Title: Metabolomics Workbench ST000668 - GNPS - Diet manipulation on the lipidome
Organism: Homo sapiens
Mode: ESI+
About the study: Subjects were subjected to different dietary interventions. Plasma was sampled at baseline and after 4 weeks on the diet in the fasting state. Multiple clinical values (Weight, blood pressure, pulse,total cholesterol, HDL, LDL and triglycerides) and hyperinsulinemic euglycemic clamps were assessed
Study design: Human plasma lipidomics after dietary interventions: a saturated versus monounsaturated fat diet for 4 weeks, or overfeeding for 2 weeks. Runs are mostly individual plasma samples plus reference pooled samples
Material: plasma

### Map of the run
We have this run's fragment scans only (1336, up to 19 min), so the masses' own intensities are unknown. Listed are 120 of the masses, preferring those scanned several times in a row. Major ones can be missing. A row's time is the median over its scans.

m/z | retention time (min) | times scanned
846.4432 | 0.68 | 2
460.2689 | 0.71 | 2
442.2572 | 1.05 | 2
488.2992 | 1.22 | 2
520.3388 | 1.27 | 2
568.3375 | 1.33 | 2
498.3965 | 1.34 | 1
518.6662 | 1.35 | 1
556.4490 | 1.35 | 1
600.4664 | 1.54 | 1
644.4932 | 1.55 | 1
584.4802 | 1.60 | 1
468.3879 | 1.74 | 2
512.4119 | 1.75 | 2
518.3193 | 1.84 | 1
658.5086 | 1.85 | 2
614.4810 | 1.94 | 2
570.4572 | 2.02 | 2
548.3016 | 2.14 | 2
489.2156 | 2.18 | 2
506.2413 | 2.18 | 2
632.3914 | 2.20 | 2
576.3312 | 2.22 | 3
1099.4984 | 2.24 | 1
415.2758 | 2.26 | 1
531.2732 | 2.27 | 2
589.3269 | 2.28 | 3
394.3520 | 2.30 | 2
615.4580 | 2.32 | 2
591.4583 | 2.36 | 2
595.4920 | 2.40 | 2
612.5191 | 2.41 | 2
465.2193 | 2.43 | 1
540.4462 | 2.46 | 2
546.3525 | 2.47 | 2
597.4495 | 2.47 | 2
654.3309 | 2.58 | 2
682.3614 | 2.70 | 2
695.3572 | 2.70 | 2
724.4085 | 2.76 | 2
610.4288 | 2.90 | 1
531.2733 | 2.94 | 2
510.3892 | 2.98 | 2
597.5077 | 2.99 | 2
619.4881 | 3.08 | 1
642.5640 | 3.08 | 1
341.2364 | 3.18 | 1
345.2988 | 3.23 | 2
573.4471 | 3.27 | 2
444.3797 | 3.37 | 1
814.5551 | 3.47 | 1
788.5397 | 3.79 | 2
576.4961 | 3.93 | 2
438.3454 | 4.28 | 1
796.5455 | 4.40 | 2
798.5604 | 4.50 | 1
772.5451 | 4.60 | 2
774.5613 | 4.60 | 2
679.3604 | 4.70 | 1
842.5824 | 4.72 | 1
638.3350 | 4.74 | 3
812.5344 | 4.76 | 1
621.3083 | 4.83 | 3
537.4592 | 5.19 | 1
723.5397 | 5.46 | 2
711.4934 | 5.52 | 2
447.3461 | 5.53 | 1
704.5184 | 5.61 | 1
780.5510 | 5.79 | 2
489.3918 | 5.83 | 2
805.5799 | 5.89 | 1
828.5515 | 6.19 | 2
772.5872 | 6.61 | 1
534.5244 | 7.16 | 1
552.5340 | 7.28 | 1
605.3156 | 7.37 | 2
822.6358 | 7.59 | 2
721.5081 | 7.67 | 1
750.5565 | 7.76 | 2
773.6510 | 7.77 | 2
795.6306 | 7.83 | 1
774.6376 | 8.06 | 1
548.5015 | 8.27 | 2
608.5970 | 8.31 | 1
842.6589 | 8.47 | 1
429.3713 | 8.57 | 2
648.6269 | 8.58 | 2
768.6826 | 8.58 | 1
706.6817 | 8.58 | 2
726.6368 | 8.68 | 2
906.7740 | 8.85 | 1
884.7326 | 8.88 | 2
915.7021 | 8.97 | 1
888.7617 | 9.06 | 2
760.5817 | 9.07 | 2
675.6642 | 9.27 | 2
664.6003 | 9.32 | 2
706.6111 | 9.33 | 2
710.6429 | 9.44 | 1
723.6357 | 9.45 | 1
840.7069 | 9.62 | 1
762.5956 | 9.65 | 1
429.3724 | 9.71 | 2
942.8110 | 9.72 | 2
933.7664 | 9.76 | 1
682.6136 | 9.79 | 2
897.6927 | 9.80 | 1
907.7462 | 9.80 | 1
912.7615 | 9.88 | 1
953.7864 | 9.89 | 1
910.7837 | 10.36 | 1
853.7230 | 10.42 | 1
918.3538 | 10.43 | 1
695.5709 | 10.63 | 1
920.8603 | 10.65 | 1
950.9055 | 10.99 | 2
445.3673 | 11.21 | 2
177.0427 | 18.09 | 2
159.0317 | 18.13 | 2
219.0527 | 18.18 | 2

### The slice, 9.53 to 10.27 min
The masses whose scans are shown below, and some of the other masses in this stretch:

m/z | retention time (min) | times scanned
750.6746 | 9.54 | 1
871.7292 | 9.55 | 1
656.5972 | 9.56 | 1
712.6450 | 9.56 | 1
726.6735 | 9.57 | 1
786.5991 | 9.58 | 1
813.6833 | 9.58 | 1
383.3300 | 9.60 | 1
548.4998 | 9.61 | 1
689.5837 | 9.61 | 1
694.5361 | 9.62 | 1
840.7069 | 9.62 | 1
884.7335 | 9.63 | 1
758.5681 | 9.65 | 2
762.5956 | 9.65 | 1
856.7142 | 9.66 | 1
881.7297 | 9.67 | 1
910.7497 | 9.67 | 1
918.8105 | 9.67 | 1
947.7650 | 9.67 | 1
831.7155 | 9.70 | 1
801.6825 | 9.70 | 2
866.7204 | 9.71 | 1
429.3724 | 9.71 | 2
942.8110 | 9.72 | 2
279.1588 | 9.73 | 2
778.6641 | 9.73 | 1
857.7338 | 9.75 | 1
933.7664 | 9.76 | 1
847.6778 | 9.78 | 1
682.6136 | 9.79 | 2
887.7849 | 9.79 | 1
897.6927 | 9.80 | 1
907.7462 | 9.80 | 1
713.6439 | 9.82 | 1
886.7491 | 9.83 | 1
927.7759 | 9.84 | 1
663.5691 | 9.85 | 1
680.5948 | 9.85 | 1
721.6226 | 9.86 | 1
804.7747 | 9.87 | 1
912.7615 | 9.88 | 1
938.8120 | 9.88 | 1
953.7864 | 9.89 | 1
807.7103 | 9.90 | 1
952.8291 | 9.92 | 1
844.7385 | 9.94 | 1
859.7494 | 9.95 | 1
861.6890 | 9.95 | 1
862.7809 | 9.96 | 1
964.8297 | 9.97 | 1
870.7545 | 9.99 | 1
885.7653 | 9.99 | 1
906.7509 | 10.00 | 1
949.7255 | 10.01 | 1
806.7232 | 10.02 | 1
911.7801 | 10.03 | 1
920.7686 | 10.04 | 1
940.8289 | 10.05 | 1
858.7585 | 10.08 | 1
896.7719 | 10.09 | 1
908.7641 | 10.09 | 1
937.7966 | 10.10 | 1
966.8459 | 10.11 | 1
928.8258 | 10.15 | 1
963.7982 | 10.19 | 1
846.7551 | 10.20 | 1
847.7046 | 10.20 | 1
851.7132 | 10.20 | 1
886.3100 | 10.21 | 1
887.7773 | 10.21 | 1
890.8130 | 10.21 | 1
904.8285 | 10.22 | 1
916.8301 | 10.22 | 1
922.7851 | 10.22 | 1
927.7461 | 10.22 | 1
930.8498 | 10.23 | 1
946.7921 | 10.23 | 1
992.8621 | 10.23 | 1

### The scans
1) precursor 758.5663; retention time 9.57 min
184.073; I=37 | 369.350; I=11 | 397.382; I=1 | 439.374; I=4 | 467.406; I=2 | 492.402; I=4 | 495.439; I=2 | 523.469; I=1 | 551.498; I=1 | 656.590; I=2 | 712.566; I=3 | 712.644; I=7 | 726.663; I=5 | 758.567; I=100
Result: phosphatidylcholine; PC 34:2; C42H80NO8P; [M+H]+.
Fragment ions:
- 184.073 C5H15NO4P+
- 369.350 C27H45+
- 467.406 C29H55O4+
- 492.402 C30H54NO4+
- 495.439 C31H59O4+
- 712.566 C41H79NO6P+ (loss of CH2O2)
- 758.567 C42H81NO8P+ precursor

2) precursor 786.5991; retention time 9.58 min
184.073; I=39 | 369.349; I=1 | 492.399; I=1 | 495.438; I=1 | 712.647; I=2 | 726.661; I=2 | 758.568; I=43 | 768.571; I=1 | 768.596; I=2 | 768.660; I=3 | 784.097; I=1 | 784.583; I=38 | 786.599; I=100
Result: phosphatidylcholine; PC 36:2; C44H84NO8P; [M+H]+.
Fragment ions:
- 184.073 C5H15NO4P+
- 758.568 C42H81NO8P+ (loss of C2H4)
- 786.599 C44H85NO8P+ precursor

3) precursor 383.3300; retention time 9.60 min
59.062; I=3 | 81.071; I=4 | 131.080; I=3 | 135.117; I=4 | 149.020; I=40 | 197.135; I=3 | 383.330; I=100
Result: By mass alone: 135.117 C10H15+, 81.071 C6H9+. No formula scored well. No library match.

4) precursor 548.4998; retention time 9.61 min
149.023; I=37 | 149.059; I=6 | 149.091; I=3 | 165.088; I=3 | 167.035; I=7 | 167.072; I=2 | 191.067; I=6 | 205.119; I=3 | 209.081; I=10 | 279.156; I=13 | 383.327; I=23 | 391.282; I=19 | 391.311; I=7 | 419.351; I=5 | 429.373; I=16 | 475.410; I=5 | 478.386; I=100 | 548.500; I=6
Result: Tentative composition C35H66NO3+. This scan alone may not settle the call. Some main peaks are unassigned, so the spectrum may be mixed.

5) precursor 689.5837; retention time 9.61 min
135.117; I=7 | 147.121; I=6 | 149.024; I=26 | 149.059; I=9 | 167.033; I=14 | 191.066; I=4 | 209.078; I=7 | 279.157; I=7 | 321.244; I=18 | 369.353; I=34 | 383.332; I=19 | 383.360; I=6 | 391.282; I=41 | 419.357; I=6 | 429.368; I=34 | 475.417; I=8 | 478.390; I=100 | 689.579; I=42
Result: By mass alone: 135.117 C10H15+. Formula candidates: C42H77N2O5+ 0.13. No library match.

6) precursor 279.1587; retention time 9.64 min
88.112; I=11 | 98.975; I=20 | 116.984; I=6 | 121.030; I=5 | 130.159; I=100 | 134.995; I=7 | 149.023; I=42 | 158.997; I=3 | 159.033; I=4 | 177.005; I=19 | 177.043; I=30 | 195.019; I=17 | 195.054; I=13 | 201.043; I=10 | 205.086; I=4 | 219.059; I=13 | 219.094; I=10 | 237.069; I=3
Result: Tentative composition C16H23O4+. Some main peaks are unassigned, so the spectrum may be mixed.

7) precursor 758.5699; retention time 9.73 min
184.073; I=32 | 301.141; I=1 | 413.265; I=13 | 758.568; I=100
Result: Likely formula C42H80NO8P ([M+H]+, ion C42H81NO8P+).
Fragment ions:
- 184.073 C5H15NO4P+
- 413.265 C19H42O7P+
- 758.568 C42H81NO8P+ precursor

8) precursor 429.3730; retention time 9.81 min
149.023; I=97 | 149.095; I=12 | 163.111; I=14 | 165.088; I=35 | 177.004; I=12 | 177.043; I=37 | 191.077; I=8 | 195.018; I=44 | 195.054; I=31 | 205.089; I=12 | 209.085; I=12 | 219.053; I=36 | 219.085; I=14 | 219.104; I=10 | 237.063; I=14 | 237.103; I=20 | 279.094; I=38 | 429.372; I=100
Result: Tentative composition C29H49O2+. This scan alone may not settle the call. Some main peaks are unassigned, so the spectrum may be mixed.

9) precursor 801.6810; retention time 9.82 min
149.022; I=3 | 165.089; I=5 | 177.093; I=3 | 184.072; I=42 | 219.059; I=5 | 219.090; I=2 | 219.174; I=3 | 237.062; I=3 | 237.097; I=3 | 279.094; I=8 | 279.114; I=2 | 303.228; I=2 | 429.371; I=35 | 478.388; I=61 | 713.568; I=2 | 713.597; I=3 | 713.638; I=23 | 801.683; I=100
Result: Fragments are those of a sphingomyelin. Mass fits SM 41:1;O2, C46H93N2O6P, as [M+H]+.
Fragment ions:
- 184.072 C5H15NO4P+
- 219.174 C15H23O+
- 237.062 C7H14N2O5P+
- 429.371 C29H49O2+
- 713.597 C41H82N2O5P+ (loss of C5H12O)
- 801.683 C46H94N2O6P+ precursor

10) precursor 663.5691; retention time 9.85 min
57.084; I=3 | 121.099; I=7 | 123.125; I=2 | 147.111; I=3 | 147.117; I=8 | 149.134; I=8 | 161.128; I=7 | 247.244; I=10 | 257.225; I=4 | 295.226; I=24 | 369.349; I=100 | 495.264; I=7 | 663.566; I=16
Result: Likely formula C45H74O3 ([M+H]+, ion C45H75O3+).
Fragment ions:
- 147.117 C11H15+
- 295.226 C18H31O3+
- 369.349 C27H45+
- 663.566 C45H75O3+ precursor
Possible structures for C45H74O3 [M+H]+ (probability):
- CCCCCc1oc(CCCCCCC(=O)OC2CCC3(C)C(=CCC4C3CCC3(C)C(C(C)CCCC(C)C)CCC43)C2)c(C)c1C, p=14%
- other, p=86%

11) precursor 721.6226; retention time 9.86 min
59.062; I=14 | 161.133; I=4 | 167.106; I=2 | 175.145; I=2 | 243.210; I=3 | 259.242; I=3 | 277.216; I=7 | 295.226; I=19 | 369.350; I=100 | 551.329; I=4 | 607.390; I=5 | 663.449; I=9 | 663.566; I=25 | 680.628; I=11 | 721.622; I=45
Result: The ion is C47H81N2O3+. This ion alone may not settle the call.
Fragment ions:
- 161.133 C12H17+
- 277.216 C18H29O2+
- 295.226 C18H31O3+
- 369.350 C27H45+
- 663.566 C45H75O3+ (loss of C2H6N2)
- 721.622 C47H81N2O3+ precursor

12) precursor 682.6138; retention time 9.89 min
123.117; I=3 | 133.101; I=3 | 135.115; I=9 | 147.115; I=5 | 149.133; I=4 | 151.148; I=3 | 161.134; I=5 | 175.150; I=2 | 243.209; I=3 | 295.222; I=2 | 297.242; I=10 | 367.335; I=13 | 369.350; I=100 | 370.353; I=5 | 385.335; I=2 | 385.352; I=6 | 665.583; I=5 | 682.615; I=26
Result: Likely the lipid CE 18:2;O (C45H76O3, [M+NH4]+).
Fragment ions:
- 297.242 C18H33O3+
- 367.335 C27H43+
- 369.350 C27H45+
- 665.583 C45H77O3+ (loss of NH3)
- 682.615 C45H80NO3+ precursor

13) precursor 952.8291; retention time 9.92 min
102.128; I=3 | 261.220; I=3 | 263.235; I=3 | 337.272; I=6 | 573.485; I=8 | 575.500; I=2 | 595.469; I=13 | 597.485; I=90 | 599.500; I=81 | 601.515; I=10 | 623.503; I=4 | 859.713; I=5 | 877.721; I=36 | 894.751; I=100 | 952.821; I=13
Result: The ion is C61H110NO6+.
Fragment ions:
- 337.272 C21H37O3+
- 573.485 C37H65O4+
- 595.469 C39H63O4+
- 597.485 C39H65O4+
- 599.500 C39H67O4+
- 601.515 C39H69O4+
- 894.751 C57H100NO6+ (loss of C4H10)
- 952.821 C61H110NO6+ precursor

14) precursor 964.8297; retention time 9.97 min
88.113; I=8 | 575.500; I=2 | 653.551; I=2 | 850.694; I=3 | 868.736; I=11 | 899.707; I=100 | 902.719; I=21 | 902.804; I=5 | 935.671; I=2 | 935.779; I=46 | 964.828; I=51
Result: Tentative composition C62H110NO6+. This scan alone may not settle the call. Some main peaks are unassigned, so the spectrum may be mixed.

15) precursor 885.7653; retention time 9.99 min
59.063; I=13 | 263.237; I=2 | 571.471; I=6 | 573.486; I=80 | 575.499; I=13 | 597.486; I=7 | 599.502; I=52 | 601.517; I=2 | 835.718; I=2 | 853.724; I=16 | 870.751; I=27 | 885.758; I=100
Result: The ion is C55H101N2O6+. This ion alone may not settle the call.

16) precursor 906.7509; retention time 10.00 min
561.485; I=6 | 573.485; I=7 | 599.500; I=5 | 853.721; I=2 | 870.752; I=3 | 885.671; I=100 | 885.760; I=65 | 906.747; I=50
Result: The ion is C58H100NO6+. Some main peaks are unassigned, so the spectrum may be mixed.

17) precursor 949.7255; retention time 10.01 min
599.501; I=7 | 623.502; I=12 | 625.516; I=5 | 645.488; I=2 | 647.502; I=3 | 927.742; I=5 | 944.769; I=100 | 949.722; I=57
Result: Tentative composition C61H98NaO6+. This ion alone may not settle the call. Some main peaks are unassigned, so the spectrum may be mixed.

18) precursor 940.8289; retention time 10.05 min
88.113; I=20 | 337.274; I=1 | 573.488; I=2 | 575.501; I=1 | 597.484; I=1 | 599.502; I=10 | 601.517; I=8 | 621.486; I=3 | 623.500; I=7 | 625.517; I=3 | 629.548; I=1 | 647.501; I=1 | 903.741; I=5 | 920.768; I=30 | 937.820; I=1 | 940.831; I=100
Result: Tentative composition C60H110NO6+.

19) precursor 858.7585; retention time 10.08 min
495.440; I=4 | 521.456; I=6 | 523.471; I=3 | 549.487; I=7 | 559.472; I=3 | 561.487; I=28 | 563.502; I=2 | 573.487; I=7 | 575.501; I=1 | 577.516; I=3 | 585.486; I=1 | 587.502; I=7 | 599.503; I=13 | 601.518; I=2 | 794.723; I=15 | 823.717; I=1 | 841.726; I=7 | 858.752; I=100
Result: The ion is C54H100NO6+.
Fragment ions:
- 495.440 C31H59O4+
- 521.456 C33H61O4+
- 523.471 C33H63O4+
- 549.487 C35H65O4+
- 559.472 C36H63O4+
- 561.487 C36H65O4+
- 563.502 C36H67O4+
- 573.487 C37H65O4+
- 577.516 C37H69O4+
- 587.502 C38H67O4+
- 599.503 C39H67O4+
- 601.518 C39H69O4+
- 794.723 C49H96NO6+ (loss of C5H4)
- 841.726 C54H97O6+ (loss of NH3)
- 858.752 C54H100NO6+ precursor

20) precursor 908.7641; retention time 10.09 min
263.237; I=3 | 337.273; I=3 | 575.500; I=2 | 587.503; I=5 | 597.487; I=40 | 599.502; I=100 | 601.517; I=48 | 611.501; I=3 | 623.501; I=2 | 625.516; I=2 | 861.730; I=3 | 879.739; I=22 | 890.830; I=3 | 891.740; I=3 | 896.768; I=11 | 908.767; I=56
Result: Likely formula C58H98O6 ([M+NH4]+, ion C58H102NO6+).
Fragment ions:
- 587.503 C38H67O4+
- 597.487 C39H65O4+
- 599.502 C39H67O4+
- 601.517 C39H69O4+
- 879.739 C57H99O6+ (loss of CH3N)
- 908.767 C58H102NO6+ precursor

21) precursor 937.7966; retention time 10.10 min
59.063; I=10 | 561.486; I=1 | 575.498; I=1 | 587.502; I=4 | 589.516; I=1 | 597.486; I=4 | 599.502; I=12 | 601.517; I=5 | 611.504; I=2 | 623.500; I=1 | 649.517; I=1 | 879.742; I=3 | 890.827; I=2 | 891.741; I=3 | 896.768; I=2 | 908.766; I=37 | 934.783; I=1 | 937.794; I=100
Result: The ion is C59H105N2O6+. This ion alone may not settle the call.
Fragment ions:
- 611.504 C40H67O4+
- 879.742 C57H99O6+ (loss of C2H6N2)
- 891.741 C58H99O6+ (loss of CH6N2)
- 896.768 C57H102NO6+ (loss of C2H3N)
- 908.766 C58H102NO6+ (loss of CH3N)
- 937.794 C59H105N2O6+ precursor

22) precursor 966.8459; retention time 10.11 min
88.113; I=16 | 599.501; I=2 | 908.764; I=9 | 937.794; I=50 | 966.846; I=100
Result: Tentative composition C62H112NO6+. This scan alone may not settle the call.

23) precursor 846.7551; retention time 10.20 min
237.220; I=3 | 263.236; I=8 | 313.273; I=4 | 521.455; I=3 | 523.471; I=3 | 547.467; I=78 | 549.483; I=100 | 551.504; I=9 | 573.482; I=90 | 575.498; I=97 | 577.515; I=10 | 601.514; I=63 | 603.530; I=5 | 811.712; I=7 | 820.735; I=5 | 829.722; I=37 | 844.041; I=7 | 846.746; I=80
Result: Level 3: TG 50:3 | C53H96O6 | [M+NH4]+.
Fragment ions:
- 263.236 C18H31O+
- 551.504 C35H67O4+
- 577.515 C37H69O4+
- 811.712 C53H95O5+ (loss of H2O + NH3)
- 820.735 C51H98NO6+ (loss of C2H2)
- 829.722 C53H97O6+ (loss of NH3)
- 846.746 C53H100NO6+ precursor

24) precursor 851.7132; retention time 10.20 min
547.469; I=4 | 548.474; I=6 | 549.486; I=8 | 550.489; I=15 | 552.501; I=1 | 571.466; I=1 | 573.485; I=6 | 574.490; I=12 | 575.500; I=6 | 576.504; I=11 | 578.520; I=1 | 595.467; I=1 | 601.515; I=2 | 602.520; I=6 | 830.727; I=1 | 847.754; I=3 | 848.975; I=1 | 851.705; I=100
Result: Comes out with scan 23, and together they fit one molecule, C53H96O6, as [M+NH4]+ there and [M+Na]+ here. So this ion is probably C53H96NaO6+.

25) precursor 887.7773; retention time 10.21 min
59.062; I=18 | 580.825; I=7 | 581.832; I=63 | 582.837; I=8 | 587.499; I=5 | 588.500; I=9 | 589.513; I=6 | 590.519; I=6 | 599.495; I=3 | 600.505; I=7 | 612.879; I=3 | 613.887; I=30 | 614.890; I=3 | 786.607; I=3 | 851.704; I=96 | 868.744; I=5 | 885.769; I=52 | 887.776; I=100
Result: Tentative composition C55H103N2O6+. This ion alone may not settle the call.

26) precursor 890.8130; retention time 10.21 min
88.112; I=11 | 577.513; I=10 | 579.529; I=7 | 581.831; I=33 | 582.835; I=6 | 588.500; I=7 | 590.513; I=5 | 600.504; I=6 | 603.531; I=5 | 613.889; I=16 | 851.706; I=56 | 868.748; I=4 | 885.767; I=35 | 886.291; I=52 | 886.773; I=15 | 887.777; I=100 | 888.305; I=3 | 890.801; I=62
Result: Tentative composition C56H108NO6+. Some main peaks are unassigned, so the spectrum may be mixed.

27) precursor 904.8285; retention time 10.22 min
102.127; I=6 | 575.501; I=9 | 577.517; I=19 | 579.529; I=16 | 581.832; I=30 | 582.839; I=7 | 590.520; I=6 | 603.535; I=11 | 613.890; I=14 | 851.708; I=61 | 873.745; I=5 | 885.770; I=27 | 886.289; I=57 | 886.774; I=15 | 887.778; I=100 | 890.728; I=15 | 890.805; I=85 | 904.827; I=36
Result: Tentative composition C57H110NO6+. Some main peaks are unassigned, so the spectrum may be mixed.

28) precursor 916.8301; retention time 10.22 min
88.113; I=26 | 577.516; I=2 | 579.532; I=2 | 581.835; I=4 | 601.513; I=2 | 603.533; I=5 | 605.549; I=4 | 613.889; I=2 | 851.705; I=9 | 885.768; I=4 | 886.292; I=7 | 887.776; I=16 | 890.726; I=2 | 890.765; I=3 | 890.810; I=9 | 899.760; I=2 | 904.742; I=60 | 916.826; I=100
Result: Tentative composition C58H110NO6+. This scan alone may not settle the call.

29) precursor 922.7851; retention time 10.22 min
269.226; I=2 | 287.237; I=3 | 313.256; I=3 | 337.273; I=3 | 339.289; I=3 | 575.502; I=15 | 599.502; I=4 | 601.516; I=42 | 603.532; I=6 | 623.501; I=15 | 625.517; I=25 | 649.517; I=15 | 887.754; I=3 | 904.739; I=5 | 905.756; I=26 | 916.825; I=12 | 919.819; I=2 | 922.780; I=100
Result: Level 3: TG 56:7 | C59H100O6 | [M+NH4]+.
Fragment ions:
- 269.226 C20H29+
- 287.237 C20H31O+
- 337.273 C21H37O3+
- 339.289 C21H39O3+
- 575.502 C37H67O4+
- 599.502 C39H67O4+
- 601.516 C39H69O4+
- 603.532 C39H71O4+
- 623.501 C41H67O4+
- 625.517 C41H69O4+
- 649.517 C43H69O4+
- 905.756 C59H101O6+ (loss of NH3)
- 922.780 C59H104NO6+ precursor

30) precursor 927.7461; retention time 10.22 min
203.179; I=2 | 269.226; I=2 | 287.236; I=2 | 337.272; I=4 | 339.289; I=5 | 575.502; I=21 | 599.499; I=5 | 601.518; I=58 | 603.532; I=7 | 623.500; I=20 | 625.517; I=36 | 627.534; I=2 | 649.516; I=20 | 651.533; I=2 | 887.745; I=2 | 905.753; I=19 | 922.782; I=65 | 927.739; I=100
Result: Appears at about the same time as scan 29, and together they fit one molecule, C59H100O6, as [M+NH4]+ there and [M+Na]+ here. The ion is then C59H100NaO6+.

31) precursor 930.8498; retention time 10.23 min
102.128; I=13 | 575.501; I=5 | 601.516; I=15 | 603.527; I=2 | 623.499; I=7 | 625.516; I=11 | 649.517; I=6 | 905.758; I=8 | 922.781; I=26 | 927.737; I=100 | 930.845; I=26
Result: Tentative composition C59H112NO6+. This scan alone may not settle the call. Some main peaks are unassigned, so the spectrum may be mixed.

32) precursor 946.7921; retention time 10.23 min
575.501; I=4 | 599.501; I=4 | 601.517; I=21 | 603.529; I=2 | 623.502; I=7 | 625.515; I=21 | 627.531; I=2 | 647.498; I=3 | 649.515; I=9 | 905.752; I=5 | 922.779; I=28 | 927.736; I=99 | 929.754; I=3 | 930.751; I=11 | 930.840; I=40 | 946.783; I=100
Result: The ion is C61H104NO6+.

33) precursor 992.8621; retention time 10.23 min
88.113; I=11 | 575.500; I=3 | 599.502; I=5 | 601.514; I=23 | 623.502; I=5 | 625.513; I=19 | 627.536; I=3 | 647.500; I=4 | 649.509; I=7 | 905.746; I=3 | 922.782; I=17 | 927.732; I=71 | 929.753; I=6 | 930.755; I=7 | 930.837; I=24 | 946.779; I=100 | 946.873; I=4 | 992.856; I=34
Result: Tentative composition C64H114NO6+. Some main peaks are unassigned, so the spectrum may be mixed.

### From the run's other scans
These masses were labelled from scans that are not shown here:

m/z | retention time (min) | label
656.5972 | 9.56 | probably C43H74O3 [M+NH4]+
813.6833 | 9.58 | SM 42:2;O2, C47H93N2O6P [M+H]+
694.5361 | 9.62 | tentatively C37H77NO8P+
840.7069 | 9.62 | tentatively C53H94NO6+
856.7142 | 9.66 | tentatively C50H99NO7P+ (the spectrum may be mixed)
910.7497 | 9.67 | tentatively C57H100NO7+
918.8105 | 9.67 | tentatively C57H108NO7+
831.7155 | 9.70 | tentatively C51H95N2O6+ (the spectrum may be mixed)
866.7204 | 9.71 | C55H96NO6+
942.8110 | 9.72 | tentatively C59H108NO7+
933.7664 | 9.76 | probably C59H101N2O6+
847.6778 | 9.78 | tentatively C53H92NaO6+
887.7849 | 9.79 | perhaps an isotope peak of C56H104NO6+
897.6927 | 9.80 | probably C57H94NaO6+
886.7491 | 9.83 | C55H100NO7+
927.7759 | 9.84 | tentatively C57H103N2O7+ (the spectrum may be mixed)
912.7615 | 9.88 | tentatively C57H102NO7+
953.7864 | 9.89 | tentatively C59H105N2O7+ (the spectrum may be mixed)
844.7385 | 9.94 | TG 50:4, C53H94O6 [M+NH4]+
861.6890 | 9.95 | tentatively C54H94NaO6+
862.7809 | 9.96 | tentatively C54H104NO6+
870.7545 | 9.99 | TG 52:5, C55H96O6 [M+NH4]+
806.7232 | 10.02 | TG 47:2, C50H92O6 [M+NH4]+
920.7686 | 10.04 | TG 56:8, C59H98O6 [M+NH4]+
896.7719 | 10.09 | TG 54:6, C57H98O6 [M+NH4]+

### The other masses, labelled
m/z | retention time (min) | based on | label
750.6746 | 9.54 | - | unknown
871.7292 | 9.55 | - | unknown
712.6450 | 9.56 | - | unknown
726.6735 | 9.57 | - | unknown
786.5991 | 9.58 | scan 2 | PC 36:2, C44H84NO8P [M+H]+
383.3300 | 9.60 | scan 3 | unknown
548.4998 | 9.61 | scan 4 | tentatively C35H66NO3+ (the spectrum may be mixed)
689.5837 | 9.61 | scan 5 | unknown
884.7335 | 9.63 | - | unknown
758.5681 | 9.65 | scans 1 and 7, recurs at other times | PC 34:2, C42H80NO8P [M+H]+ (perhaps background, or a peak's tail)
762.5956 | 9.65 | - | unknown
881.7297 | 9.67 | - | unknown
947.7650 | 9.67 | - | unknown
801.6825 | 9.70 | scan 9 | SM 41:1;O2, C46H93N2O6P [M+H]+
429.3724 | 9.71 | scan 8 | tentatively C29H49O2+ (the spectrum may be mixed)
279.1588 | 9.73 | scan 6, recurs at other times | tentatively C16H23O4+ (the spectrum may be mixed) (perhaps background, or a peak's tail)
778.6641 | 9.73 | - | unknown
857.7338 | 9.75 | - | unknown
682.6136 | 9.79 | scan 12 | likely CE 18:2;O, C45H76O3 [M+NH4]+
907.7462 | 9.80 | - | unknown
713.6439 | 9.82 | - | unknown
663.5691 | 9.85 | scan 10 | probably C45H74O3 [M+H]+
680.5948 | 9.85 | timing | probably [M+NH4]+ of the molecule that gives 663.5691 (C45H74O3)
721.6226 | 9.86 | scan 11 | probably C47H81N2O3+
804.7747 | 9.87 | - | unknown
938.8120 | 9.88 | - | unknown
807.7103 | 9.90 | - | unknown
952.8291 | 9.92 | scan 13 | C61H110NO6+
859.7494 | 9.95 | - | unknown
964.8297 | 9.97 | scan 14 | tentatively C62H110NO6+ (the spectrum may be mixed)
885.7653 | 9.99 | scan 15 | probably C55H101N2O6+
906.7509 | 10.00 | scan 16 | probably C58H100NO6+ (the spectrum may be mixed)
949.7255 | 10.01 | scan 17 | tentatively C61H98NaO6+ (the spectrum may be mixed)
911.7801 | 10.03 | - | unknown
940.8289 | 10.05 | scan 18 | tentatively C60H110NO6+
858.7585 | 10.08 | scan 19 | C54H100NO6+
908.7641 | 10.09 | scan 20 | probably C58H98O6 [M+NH4]+
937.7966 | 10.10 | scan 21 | probably C59H105N2O6+
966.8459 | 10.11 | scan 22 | tentatively C62H112NO6+
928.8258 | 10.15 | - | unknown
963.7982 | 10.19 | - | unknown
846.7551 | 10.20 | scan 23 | TG 50:3, C53H96O6 [M+NH4]+
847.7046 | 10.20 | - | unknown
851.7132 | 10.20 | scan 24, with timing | probably [M+Na]+ of the molecule that gives 846.7551 (TG 50:3)
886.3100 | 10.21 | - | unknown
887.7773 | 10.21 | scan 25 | tentatively C55H103N2O6+
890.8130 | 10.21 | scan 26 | tentatively C56H108NO6+ (the spectrum may be mixed)
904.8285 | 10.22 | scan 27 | tentatively C57H110NO6+ (the spectrum may be mixed)
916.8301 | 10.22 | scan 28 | tentatively C58H110NO6+
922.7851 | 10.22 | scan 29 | TG 56:7, C59H100O6 [M+NH4]+
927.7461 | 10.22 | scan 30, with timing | probably [M+Na]+ of the molecule that gives 922.7851 (TG 56:7)
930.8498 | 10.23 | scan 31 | tentatively C59H112NO6+ (the spectrum may be mixed)
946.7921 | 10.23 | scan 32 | probably C61H104NO6+
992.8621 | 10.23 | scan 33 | tentatively C64H114NO6+ (the spectrum may be mixed)

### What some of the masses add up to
- At 9.85 min, 2 masses probably come from one molecule, C45H74O3: 663.5691 [M+H]+ and 680.5948 [M+NH4]+.
- At 10.20 min, 2 masses probably come from one molecule, TG 50:3 (C53H96O6): 846.7551 [M+NH4]+ and 851.7132 [M+Na]+.
- At 10.22 min, 2 masses probably come from one molecule, TG 56:7 (C59H100O6): 922.7851 [M+NH4]+ and 927.7461 [M+Na]+.